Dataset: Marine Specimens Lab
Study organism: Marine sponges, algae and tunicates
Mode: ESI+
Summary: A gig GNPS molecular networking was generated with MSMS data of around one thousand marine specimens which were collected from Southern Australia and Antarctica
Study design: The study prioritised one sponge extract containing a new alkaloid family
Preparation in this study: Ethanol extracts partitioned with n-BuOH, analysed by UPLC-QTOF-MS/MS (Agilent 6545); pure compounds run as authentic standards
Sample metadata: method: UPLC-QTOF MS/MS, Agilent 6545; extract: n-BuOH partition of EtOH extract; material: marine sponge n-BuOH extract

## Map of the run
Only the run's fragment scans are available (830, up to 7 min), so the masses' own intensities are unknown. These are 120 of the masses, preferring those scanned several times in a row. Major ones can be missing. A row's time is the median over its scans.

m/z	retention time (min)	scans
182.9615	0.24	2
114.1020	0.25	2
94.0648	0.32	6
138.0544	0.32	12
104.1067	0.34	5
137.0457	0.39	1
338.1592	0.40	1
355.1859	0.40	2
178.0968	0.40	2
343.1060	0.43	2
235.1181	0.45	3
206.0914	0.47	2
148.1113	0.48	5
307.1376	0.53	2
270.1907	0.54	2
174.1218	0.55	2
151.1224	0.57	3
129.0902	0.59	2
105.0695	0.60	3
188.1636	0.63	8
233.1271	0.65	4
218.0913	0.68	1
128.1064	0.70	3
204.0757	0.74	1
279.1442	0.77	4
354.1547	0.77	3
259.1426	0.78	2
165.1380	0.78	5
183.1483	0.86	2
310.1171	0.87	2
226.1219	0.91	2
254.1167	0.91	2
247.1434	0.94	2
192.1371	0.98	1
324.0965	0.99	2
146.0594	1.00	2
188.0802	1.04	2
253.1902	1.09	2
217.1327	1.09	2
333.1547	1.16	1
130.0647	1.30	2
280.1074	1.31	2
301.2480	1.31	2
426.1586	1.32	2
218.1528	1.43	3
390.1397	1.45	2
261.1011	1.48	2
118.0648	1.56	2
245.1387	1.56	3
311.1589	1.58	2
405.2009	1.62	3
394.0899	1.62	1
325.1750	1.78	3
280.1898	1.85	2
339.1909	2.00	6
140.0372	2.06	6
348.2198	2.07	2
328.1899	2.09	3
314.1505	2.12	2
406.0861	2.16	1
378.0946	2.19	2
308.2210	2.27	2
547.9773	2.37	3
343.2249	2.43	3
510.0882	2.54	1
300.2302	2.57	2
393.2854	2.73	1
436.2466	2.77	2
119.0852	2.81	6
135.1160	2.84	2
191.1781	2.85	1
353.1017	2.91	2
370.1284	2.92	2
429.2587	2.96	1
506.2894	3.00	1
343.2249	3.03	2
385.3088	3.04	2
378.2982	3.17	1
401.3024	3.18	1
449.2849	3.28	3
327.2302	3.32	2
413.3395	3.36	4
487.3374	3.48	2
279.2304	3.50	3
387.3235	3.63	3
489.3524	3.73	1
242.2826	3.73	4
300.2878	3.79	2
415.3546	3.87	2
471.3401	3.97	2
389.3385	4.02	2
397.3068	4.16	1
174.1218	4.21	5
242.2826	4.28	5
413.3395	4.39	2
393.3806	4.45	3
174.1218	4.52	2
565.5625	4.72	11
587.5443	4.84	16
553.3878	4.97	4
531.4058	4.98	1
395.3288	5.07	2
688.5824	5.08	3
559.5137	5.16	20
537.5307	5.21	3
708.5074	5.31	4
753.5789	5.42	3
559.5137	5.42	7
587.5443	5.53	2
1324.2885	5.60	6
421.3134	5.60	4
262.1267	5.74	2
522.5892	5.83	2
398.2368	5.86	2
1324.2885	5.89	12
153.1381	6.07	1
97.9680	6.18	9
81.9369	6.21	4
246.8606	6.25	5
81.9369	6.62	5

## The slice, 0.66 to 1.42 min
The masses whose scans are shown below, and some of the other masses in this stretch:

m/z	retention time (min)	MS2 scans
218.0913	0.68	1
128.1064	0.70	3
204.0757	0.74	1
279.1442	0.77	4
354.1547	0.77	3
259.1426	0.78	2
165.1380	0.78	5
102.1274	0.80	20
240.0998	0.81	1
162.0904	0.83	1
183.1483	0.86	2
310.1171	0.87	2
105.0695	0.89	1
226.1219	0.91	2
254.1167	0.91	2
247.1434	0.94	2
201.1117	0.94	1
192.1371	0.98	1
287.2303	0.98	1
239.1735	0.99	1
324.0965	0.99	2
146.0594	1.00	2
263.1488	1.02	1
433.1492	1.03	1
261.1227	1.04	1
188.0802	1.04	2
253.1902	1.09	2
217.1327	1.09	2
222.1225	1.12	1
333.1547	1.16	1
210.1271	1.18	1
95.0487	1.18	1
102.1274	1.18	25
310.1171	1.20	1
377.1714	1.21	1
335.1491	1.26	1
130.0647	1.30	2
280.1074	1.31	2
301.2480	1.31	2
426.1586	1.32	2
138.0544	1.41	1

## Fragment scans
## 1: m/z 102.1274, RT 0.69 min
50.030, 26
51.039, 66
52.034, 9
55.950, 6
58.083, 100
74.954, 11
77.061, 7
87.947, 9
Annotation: Composition C6H16N+; not identified further. Much of the strong signal is not assigned to this ion.

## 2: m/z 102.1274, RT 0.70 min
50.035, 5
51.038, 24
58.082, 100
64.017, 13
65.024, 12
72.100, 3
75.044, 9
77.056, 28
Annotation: Ion formula probably C6H16N+. Much of the strong signal is not assigned to this ion.

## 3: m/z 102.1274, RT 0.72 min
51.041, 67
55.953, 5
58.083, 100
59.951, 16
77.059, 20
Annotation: Ion formula probably C6H16N+. Much of the strong signal is not assigned to this ion.

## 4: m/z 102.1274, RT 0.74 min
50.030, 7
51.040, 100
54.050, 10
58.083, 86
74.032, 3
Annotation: Ion formula probably C6H16N+. Much of the strong signal is not assigned to this ion.

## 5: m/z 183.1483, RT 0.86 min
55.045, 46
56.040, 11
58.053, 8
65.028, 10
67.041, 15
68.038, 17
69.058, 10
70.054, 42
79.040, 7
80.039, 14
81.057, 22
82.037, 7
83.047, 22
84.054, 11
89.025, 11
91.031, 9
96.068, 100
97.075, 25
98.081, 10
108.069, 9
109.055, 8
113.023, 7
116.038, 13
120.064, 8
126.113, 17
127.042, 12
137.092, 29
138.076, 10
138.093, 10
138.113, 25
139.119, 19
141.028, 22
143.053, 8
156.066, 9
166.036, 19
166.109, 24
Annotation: Ion formula probably C10H19N2O+. This ion alone may not settle the call. Much of the strong signal is not assigned to this ion.

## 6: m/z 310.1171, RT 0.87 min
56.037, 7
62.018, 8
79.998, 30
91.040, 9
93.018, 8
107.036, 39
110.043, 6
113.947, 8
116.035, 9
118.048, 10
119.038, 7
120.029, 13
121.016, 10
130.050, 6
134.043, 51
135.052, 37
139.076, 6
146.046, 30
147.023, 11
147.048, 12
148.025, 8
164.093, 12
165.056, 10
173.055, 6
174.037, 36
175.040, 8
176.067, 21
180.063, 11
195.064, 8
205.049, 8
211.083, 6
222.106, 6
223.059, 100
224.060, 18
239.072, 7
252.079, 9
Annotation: Small ions: 130.050 C5H8NO3+, 118.048 C4H8NO3+.

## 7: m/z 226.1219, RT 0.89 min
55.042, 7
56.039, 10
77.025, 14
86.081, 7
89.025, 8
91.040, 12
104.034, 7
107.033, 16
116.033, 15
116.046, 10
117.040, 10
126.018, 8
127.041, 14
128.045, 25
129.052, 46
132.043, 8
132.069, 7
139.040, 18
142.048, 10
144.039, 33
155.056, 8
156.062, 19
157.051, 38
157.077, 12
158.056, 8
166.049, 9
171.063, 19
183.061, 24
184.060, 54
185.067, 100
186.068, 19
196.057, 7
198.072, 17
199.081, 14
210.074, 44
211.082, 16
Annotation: Ion formula probably C15H16NO+. This scan alone may not settle the call. Much of the strong signal is not assigned to this ion.

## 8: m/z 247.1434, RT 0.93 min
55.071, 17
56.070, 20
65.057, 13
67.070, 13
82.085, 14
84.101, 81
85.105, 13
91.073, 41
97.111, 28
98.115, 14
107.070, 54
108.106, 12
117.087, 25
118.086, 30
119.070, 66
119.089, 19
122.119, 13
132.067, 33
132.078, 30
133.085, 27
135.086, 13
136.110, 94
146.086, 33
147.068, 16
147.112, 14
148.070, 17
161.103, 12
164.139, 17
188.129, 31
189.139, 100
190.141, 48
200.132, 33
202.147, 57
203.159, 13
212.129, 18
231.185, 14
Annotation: Small ions: 118.086 C5H12NO2+.

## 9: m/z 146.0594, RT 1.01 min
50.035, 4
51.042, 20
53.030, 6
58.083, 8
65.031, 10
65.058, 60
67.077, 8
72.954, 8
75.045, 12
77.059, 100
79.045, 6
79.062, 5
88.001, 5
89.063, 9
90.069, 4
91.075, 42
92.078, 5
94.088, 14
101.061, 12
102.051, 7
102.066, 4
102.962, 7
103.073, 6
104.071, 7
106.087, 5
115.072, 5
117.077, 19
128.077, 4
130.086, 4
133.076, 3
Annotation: Composition C9H8NO+; not identified further. This scan alone may not settle the call. Much of the strong signal is not assigned to this ion.

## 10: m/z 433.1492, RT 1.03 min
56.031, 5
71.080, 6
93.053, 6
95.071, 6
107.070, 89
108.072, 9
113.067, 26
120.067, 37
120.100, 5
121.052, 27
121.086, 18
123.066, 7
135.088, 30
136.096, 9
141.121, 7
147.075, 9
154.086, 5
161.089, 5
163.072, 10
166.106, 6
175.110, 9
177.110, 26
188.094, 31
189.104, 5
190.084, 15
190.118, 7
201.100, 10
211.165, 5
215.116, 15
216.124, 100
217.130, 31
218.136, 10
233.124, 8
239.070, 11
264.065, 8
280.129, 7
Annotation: Small ions: 147.075 C5H11N2O3+, 136.096 C5H14NO3+, 121.086 C5H13O3+, 107.070 C4H11O3+.

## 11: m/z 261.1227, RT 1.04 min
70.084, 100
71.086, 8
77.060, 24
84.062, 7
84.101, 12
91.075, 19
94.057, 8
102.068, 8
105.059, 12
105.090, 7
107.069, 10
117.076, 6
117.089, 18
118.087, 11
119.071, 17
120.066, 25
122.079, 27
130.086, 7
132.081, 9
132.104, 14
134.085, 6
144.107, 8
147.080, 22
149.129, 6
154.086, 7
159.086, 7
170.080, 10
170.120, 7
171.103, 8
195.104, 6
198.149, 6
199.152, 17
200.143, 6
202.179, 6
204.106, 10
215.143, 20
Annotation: Small ions: 132.081 C9H10N+, 118.087 C5H12NO2+, 107.069 C4H11O3+, 105.090 C5H13O2+, 91.075 C4H11O2+, 77.060 C3H9O2+.

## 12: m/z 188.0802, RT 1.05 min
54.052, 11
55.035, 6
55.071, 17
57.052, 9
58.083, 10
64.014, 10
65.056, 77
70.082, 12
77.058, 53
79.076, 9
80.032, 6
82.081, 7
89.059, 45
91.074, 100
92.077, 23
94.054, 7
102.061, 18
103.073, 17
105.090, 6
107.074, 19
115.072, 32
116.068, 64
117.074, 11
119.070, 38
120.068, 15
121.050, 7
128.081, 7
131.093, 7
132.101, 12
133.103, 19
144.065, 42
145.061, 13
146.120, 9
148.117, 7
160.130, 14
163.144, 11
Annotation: Small ions: 119.070 C5H11O3+.

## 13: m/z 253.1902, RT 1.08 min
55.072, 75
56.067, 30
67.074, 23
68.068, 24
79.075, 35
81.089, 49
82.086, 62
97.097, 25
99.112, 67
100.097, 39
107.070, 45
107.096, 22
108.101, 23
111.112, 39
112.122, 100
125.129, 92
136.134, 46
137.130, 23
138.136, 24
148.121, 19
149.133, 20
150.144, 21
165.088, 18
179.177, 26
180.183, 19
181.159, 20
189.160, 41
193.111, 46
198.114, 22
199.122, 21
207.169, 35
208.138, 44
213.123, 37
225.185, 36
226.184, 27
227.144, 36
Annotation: Small ions: 149.133 C11H17+.

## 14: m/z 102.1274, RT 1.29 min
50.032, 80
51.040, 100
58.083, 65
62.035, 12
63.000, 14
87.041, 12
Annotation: Ion formula probably C6H16N+. Much of the strong signal is not assigned to this ion.

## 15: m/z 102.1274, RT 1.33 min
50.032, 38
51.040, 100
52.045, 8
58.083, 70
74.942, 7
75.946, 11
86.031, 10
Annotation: Ion formula probably C6H16N+. Much of the strong signal is not assigned to this ion.

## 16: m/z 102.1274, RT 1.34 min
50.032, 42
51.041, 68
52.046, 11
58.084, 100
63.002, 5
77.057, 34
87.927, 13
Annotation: Ion formula probably C6H16N+. Much of the strong signal is not assigned to this ion.

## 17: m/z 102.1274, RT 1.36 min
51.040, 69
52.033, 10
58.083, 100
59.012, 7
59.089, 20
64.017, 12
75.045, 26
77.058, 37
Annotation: Ion formula probably C6H16N+. Much of the strong signal is not assigned to this ion.

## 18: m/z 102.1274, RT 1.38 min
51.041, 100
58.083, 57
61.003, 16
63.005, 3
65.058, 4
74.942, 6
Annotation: Ion formula probably C6H16N+. Much of the strong signal is not assigned to this ion.

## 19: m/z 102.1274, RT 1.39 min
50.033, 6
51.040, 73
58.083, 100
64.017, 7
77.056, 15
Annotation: Ion formula probably C6H16N+. Much of the strong signal is not assigned to this ion.

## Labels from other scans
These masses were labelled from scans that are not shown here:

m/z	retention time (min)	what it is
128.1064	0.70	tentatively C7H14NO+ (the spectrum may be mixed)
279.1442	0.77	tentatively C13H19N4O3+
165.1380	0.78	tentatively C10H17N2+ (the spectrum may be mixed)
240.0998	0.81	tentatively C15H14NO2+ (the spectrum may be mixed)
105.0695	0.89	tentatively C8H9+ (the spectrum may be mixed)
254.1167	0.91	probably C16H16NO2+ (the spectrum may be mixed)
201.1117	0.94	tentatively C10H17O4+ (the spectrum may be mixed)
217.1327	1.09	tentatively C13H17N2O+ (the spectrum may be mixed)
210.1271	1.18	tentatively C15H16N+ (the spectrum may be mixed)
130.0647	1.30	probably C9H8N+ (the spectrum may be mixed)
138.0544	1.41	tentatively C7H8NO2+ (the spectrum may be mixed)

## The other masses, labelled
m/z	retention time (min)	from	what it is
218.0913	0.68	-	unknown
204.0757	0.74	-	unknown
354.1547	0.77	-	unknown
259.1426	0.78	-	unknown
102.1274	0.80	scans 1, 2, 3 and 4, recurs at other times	probably C6H16N+ (the spectrum may be mixed) (perhaps background, or a peak's tail)
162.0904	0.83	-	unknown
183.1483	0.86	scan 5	tentatively C10H19N2O+ (the spectrum may be mixed)
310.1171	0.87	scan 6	unknown
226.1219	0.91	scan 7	tentatively C15H16NO+ (the spectrum may be mixed)
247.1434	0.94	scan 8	unknown
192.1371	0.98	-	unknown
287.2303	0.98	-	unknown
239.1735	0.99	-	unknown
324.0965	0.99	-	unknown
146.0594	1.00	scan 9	probably C9H8NO+ (the spectrum may be mixed)
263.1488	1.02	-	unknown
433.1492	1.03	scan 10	unknown
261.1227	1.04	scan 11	unknown
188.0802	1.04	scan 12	unknown
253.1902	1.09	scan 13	unknown
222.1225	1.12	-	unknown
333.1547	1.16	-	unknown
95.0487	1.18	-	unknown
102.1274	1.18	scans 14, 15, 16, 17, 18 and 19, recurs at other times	tentatively C6H16N+ (the spectrum may be mixed) (perhaps background, or a peak's tail)
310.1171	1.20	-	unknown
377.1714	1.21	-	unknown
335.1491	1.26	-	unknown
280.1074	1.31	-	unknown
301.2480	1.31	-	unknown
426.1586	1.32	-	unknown